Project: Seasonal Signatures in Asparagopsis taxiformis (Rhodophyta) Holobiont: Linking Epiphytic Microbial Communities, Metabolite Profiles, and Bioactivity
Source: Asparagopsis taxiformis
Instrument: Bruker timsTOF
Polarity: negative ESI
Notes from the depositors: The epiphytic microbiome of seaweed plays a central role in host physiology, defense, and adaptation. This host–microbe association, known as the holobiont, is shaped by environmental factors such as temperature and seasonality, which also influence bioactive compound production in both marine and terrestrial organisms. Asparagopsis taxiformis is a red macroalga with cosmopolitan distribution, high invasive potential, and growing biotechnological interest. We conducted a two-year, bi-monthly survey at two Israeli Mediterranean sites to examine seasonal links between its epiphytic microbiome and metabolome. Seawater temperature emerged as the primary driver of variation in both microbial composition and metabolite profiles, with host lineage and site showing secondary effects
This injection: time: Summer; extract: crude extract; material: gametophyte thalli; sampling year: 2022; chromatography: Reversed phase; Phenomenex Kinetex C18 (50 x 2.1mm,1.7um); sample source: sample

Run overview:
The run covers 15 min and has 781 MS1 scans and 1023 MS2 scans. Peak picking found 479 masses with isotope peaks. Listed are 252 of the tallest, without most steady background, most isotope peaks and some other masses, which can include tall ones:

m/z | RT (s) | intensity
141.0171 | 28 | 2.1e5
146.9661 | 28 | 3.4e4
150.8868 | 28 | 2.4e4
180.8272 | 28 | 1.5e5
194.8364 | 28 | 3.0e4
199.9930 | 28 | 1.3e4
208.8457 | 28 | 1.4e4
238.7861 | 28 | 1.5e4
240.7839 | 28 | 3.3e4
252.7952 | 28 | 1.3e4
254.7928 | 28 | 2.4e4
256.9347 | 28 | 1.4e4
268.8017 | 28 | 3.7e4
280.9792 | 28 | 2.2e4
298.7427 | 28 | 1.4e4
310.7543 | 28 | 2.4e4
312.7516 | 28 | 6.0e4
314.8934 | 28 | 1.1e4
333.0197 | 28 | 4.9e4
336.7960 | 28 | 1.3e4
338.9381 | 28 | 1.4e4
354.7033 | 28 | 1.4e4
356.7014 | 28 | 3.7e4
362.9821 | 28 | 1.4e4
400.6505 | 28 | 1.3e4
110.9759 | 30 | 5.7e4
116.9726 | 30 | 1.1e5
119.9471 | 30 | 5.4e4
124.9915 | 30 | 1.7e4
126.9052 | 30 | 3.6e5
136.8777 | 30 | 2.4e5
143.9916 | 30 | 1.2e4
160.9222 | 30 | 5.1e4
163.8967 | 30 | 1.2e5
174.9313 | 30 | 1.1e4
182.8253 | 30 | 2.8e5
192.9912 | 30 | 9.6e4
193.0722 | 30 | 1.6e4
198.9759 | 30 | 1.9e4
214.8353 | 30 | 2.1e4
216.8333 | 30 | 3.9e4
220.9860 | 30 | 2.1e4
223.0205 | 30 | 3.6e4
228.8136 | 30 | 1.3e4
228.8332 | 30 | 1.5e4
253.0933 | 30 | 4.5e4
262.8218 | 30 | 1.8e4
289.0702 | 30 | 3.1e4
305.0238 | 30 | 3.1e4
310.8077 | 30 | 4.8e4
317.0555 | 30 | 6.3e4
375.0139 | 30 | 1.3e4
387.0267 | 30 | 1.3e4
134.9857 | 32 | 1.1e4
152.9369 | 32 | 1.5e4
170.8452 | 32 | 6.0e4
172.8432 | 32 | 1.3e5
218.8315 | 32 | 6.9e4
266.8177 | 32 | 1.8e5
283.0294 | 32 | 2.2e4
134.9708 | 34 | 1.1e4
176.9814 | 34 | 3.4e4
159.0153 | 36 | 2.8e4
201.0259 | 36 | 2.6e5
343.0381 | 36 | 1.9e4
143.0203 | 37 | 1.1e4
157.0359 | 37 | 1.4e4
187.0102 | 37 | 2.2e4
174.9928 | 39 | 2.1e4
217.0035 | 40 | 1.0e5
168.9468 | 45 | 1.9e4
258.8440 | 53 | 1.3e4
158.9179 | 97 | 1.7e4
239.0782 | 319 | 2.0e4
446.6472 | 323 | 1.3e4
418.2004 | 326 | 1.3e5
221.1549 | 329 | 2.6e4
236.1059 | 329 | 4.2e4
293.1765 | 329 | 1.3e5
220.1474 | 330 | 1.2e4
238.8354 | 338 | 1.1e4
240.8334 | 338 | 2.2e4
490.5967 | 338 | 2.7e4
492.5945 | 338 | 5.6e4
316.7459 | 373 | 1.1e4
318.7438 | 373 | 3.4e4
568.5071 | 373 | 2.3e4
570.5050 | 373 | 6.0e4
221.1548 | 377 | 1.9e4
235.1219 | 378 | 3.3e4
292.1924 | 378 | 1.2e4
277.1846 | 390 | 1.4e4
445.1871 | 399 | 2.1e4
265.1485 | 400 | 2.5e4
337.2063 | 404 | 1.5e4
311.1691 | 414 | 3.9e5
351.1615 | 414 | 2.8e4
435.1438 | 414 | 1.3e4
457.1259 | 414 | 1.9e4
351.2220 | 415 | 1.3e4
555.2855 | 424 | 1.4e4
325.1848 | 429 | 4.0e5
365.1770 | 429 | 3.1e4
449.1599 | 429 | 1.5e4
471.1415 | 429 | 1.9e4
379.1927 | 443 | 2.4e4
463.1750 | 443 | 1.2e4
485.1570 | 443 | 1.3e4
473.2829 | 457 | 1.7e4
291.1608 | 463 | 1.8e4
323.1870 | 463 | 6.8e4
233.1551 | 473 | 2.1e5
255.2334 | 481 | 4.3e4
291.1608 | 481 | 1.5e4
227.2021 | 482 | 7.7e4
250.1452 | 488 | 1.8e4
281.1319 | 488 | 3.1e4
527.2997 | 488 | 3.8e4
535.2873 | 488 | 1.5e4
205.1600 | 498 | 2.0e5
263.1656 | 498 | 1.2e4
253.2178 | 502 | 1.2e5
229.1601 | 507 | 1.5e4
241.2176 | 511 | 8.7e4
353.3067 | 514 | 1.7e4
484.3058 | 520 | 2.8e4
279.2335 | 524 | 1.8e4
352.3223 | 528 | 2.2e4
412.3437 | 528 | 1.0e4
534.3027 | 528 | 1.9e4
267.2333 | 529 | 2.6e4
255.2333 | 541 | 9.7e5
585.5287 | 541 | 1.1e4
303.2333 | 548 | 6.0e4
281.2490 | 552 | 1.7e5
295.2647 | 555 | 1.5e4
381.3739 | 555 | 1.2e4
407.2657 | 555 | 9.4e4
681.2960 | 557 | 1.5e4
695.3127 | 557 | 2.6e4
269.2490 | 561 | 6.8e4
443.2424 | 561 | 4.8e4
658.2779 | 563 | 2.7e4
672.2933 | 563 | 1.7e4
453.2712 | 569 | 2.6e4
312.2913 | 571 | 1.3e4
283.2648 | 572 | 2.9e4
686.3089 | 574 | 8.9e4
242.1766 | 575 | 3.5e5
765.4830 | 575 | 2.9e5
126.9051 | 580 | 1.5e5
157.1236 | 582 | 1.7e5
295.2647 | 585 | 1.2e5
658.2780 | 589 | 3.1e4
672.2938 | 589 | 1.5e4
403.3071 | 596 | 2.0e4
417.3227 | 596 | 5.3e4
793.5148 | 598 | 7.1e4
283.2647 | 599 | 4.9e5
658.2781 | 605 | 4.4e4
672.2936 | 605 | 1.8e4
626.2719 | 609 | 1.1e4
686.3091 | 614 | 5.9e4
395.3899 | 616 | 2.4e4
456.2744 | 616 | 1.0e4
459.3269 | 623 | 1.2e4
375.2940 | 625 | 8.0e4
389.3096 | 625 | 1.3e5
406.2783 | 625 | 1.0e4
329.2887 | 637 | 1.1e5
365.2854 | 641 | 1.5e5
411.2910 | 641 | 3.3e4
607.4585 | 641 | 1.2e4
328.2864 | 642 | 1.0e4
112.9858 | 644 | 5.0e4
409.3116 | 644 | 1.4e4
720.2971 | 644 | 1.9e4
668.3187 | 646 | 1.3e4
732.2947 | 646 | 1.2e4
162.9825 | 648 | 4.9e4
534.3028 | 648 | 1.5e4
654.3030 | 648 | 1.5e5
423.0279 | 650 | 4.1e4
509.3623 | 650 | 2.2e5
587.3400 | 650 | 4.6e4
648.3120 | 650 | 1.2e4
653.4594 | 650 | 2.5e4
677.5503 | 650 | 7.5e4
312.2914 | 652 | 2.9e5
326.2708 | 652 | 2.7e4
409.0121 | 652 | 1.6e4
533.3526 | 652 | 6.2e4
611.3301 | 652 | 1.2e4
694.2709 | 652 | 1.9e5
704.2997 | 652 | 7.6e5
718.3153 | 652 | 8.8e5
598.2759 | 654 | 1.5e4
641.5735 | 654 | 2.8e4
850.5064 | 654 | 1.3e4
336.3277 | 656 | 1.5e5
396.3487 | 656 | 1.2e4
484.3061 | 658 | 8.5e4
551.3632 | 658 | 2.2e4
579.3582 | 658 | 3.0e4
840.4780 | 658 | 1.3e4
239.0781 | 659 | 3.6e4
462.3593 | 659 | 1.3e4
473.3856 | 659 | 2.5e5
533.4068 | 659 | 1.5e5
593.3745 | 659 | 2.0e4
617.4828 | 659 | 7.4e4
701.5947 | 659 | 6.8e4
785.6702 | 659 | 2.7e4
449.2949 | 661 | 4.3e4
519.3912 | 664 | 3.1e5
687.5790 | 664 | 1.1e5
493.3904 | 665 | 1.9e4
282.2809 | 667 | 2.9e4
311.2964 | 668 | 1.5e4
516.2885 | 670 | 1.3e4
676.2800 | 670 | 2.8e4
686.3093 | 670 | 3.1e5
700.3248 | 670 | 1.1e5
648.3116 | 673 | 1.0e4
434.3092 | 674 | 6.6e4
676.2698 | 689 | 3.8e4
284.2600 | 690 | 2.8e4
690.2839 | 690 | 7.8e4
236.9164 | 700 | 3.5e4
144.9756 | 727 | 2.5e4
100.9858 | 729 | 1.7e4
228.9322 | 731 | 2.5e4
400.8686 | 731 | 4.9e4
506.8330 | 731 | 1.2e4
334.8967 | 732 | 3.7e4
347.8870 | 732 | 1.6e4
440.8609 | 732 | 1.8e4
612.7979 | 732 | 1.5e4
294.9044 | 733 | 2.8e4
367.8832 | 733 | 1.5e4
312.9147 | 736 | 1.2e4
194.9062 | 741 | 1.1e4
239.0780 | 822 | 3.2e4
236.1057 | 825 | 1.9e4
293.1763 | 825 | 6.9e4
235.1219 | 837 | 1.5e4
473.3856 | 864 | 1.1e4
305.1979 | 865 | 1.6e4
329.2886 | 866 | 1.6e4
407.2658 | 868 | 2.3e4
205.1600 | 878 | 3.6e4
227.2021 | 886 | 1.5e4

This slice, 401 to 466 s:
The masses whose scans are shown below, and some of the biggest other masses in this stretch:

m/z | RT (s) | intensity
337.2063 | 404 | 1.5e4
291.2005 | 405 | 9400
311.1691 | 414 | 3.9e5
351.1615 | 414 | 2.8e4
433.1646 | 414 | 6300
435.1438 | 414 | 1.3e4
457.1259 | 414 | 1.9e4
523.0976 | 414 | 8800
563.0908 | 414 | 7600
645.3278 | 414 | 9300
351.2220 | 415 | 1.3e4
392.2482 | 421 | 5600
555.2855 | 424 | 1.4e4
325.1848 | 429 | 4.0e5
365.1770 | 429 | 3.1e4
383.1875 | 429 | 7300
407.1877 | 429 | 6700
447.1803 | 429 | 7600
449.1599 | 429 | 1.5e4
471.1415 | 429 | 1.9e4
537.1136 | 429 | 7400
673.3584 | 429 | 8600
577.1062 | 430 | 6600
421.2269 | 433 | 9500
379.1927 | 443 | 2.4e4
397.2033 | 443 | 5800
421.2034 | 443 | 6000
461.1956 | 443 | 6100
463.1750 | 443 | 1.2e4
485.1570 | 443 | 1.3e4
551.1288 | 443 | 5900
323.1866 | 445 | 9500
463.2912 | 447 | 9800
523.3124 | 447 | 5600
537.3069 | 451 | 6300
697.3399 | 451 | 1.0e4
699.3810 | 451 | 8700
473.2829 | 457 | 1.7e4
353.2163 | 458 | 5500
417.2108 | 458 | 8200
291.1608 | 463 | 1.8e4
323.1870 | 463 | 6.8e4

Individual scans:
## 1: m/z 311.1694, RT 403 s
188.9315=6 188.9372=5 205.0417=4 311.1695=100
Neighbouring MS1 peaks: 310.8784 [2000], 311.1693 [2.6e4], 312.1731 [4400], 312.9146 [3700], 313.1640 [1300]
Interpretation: Composition C17H27O3S-; not identified further. This scan alone may not settle the call.

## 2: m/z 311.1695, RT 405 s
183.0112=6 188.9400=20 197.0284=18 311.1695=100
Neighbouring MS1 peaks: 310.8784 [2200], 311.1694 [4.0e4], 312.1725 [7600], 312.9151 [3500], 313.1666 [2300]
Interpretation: Tentative composition C17H27O3S-.

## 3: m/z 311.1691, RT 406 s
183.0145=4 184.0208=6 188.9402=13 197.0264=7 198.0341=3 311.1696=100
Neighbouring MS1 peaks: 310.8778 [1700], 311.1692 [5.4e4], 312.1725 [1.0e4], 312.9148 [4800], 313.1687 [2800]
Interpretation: Composition C17H27O3S-; not identified further. This scan alone may not settle the call.

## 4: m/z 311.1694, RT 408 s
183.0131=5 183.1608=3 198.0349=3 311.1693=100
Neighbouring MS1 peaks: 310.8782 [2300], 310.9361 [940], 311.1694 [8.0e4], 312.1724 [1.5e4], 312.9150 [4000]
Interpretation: Ion C17H27O3S-, likely [M-H]- of C17H28O3S; structure open.
Candidates for C17H28O3S [M-H]-, with the chance of each: 4-undecan-3-ylbenzenesulfonic acid, CCCCCCCCC(CC)c1ccc(S(=O)(=O)O)cc1: 0.28; 4-undecylbenzenesulfonic acid, CCCCCCCCCCCc1ccc(S(=O)(=O)O)cc1: 0.04; C11-LAS, CCCCCCC(CCCC)c1ccc(S(=O)(=O)O)cc1: 0.03; none of these: 0.65
Assigned peaks: m/z 311.1693 C17H27O3S- precursor; m/z 198.0349 C9H10O3S-•; m/z 183.0131 C8H7O3S-

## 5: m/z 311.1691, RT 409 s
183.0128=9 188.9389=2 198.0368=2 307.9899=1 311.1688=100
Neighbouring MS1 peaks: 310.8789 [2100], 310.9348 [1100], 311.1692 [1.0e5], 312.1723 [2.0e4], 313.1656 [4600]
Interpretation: Tentatively 4-undecan-3-ylbenzenesulfonic acid, CCCCCCCCC(CC)c1ccc(S(=O)(=O)O)cc1 or a related isomer (C17H28O3S, [M-H]-).
Candidates for C17H28O3S [M-H]-, with the chance of each: 4-undecan-3-ylbenzenesulfonic acid, CCCCCCCCC(CC)c1ccc(S(=O)(=O)O)cc1: 0.37; C11-LAS, CCCCCCC(CCCC)c1ccc(S(=O)(=O)O)cc1: 0.04; 4-undecylbenzenesulfonic acid, CCCCCCCCCCCc1ccc(S(=O)(=O)O)cc1: 0.03; none of these: 0.56
Assigned peaks: m/z 311.1688 C17H27O3S- precursor; m/z 183.0128 C8H7O3S-

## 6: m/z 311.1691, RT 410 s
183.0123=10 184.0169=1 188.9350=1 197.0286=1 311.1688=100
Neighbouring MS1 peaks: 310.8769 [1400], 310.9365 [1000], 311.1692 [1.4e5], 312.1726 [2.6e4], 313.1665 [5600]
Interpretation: Tentatively 4-undecylbenzenesulfonic acid, CCCCCCCCCCCc1ccc(S(=O)(=O)O)cc1 or a related isomer (C17H28O3S, [M-H]-).
Assigned peaks: m/z 311.1688 C17H27O3S- precursor; m/z 197.0286 C9H9O3S-; m/z 183.0123 C8H7O3S-

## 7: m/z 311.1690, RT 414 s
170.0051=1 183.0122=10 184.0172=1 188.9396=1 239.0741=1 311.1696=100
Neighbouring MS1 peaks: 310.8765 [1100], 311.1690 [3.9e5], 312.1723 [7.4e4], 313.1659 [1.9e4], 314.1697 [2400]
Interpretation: Tentatively 4-undecylbenzenesulfonic acid, CCCCCCCCCCCc1ccc(S(=O)(=O)O)cc1 or a related isomer (C17H28O3S, [M-H]-).
Assigned peaks: m/z 311.1696 C17H27O3S- precursor; m/z 239.0741 C12H15O3S- loss of C5H12; m/z 183.0122 C8H7O3S-

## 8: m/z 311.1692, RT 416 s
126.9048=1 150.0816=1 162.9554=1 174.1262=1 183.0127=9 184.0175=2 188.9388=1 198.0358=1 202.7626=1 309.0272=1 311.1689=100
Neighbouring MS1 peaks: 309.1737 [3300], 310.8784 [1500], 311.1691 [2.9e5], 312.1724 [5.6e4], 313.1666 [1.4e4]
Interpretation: Tentatively 4-undecylbenzenesulfonic acid, CCCCCCCCCCCc1ccc(S(=O)(=O)O)cc1 or a related isomer (C17H28O3S, [M-H]-). Likely class: Benzene and substituted derivatives. This scan alone may not settle the call.
Assigned peaks: m/z 311.1689 C17H27O3S- precursor; m/z 183.0127 C8H7O3S-

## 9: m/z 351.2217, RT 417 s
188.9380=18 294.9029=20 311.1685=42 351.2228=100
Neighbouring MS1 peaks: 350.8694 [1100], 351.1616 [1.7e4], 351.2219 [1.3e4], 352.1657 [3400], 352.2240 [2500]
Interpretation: Composition C17H35O5S-; not identified further. This scan alone may not settle the call. The spectrum may be mixed.

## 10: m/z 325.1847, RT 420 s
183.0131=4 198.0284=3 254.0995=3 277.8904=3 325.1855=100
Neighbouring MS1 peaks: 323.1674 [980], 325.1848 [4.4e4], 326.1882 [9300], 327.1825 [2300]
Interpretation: Ion C18H29O3S-, likely [M-H]- of C18H30O3S; structure open.

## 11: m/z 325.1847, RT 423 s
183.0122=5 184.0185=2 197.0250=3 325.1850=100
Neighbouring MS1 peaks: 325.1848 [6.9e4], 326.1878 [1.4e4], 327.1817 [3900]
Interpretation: Composition C18H29O3S-; not identified further. This scan alone may not settle the call.

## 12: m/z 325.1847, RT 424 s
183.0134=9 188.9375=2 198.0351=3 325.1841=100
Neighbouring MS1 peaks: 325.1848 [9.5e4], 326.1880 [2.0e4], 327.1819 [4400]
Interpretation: Tentative composition C18H29O3S-. This scan alone may not settle the call.

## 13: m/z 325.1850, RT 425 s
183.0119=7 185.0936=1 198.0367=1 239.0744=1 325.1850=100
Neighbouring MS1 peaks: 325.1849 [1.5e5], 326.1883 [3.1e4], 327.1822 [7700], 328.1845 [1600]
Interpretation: Ion C18H29O3S-, likely [M-H]- of C18H30O3S; structure open.
Candidates for C18H30O3S [M-H]-, with the chance of each: 4-dodecan-3-ylbenzenesulfonic acid, CCCCCCCCCC(CC)c1ccc(S(=O)(=O)O)cc1: 0.37; 2-dodecylbenzenesulfonic acid, CCCCCCCCCCCCc1ccccc1S(=O)(=O)O: 0.05; Dodecylbenzenesulfonic acid, CCCCCCCCCCCCc1ccc(S(=O)(=O)O)cc1: 0.04; none of these: 0.54
Assigned peaks: m/z 325.1850 C18H29O3S- precursor; m/z 239.0744 C12H15O3S- loss of C6H14; m/z 183.0119 C8H7O3S-

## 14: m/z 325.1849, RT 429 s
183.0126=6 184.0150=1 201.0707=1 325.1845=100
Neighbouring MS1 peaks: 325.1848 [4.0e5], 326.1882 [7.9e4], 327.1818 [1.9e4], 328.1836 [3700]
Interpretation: Tentatively Dodecylbenzenesulfonic acid, CCCCCCCCCCCCc1ccc(S(=O)(=O)O)cc1 or a related isomer (C18H30O3S, [M-H]-).
Candidates for C18H30O3S [M-H]-, with the chance of each: Dodecylbenzenesulfonic acid, CCCCCCCCCCCCc1ccc(S(=O)(=O)O)cc1: 0.37; 4-dodecan-3-ylbenzenesulfonic acid, CCCCCCCCCC(CC)c1ccc(S(=O)(=O)O)cc1: 0.09; 2-dodecylbenzenesulfonic acid, CCCCCCCCCCCCc1ccccc1S(=O)(=O)O: 0.06; 4-(4,6,8-trimethylnonan-2-yl)benzenesulfonic acid, CC(C)CC(C)CC(C)CC(C)c1ccc(S(=O)(=O)O)cc1: 0.05; none of these: 0.43
Assigned peaks: m/z 325.1845 C18H29O3S- precursor; m/z 183.0126 C8H7O3S-

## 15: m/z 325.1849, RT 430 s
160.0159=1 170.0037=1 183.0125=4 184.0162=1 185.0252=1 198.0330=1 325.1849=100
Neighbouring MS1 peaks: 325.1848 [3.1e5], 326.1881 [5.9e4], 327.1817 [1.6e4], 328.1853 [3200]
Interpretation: Tentatively 4-dodecan-6-ylbenzenesulfonic acid, CCCCCCC(CCCCC)c1ccc(S(=O)(=O)O)cc1 or a related isomer (C18H30O3S, [M-H]-). Likely class: Benzene and substituted derivatives.
Assigned peaks: m/z 325.1849 C18H29O3S- precursor; m/z 183.0125 C8H7O3S-; m/z 170.0037 C7H6O3S-•

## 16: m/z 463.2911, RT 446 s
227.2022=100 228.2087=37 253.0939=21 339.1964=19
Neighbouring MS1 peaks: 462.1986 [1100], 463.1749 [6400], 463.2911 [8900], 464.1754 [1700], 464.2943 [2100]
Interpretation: Tentatively the lipid MGMG 14:0 (C23H44O9, [M-H]-).
Assigned peaks: m/z 253.0939 C9H17O8-; m/z 227.2022 C14H27O2-

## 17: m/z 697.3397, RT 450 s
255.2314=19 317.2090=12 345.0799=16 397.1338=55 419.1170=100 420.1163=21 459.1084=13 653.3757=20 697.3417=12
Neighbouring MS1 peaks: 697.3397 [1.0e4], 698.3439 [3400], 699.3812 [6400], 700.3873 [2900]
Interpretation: Tentative formulas, best first: C43H45N4O5-, score 0.12. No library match.

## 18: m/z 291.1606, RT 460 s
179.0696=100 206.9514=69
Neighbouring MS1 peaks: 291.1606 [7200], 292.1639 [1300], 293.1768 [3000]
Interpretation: Composition C17H23O4-; not identified further. This scan alone may not settle the call.

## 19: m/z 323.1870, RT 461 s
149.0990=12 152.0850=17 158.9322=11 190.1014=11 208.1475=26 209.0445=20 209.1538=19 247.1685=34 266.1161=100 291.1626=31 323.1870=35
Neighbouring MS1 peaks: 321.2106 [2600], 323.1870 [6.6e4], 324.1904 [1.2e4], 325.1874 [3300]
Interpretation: Composition C18H27O5-; not identified further. This scan alone may not settle the call.
Assigned peaks: m/z 323.1870 C18H27O5- precursor; m/z 266.1161 C14H18O5-•; m/z 209.1538 C13H21O2-; m/z 208.1475 C13H20O2-•; m/z 152.0850 C9H12O2-•

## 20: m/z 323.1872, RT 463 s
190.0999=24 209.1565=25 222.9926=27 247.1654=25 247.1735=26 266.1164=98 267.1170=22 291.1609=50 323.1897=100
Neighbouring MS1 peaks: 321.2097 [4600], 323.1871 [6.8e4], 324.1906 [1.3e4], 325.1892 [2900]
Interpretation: Mass differences fit CH4O to 291.1609. Tentative formulas, best first: C18H27O5-, score 0.73. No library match.

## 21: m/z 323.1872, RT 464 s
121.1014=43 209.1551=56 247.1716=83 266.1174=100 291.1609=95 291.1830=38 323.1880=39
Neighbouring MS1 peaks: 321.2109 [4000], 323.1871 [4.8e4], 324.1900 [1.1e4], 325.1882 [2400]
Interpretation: Composition C18H27O5-; not identified further.

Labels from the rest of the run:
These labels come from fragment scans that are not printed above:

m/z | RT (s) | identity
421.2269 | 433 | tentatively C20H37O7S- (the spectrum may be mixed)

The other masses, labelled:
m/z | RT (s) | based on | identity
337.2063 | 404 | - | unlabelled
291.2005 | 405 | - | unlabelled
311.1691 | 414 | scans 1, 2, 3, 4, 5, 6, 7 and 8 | tentatively 4-undecan-3-ylbenzenesulfonic acid or an isomer, C17H28O3S [M-H]-, usually a lab contaminant
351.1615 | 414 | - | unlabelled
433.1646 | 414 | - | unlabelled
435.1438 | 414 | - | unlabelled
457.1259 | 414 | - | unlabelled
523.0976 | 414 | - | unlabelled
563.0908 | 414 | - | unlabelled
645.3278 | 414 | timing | probably [2M+Na-2H]- of the molecule that gives 311.1691 (tentatively 4-undecan-3-ylbenzenesulfonic acid or an isomer), usually a lab contaminant
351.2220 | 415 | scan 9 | probably C17H35O5S- (the spectrum may be mixed)
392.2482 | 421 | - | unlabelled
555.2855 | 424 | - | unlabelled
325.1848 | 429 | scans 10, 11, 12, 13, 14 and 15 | tentatively Dodecylbenzenesulfonic acid or an isomer, C18H30O3S [M-H]-, usually a lab contaminant
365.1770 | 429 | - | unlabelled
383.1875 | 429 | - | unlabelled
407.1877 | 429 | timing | probably [M-H+CH3COONa]- of the molecule that gives 325.1848 (tentatively Dodecylbenzenesulfonic acid or an isomer), usually a lab contaminant
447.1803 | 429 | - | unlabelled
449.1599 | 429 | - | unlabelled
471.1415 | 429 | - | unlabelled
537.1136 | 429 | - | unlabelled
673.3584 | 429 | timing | probably [2M+Na-2H]- of the molecule that gives 325.1848 (tentatively Dodecylbenzenesulfonic acid or an isomer), usually a lab contaminant
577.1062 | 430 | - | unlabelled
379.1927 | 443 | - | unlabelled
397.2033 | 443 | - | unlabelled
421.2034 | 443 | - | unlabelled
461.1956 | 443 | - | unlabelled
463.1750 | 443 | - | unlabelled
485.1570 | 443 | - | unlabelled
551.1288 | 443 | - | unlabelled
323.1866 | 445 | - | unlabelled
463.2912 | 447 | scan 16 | tentatively MGMG 14:0, C23H44O9 [M-H]-
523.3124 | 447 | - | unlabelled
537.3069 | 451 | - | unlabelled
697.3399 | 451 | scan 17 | unlabelled
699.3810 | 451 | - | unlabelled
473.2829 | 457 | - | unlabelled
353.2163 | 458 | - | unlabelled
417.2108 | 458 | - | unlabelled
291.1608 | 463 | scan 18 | probably C17H23O4-
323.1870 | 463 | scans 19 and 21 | probably C18H27O5-

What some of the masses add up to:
- At 414 s, 2 masses probably come from one molecule, tentatively 4-undecan-3-ylbenzenesulfonic acid or an isomer (C17H28O3S), usually a lab contaminant: 311.1691 [M-H]- and 645.3278 [2M+Na-2H]-.
- At 429 s, 3 masses probably come from one molecule, tentatively Dodecylbenzenesulfonic acid or an isomer (C18H30O3S), usually a lab contaminant: 325.1848 [M-H]-, 407.1877 [M-H+CH3COONa]- and 673.3584 [2M+Na-2H]-.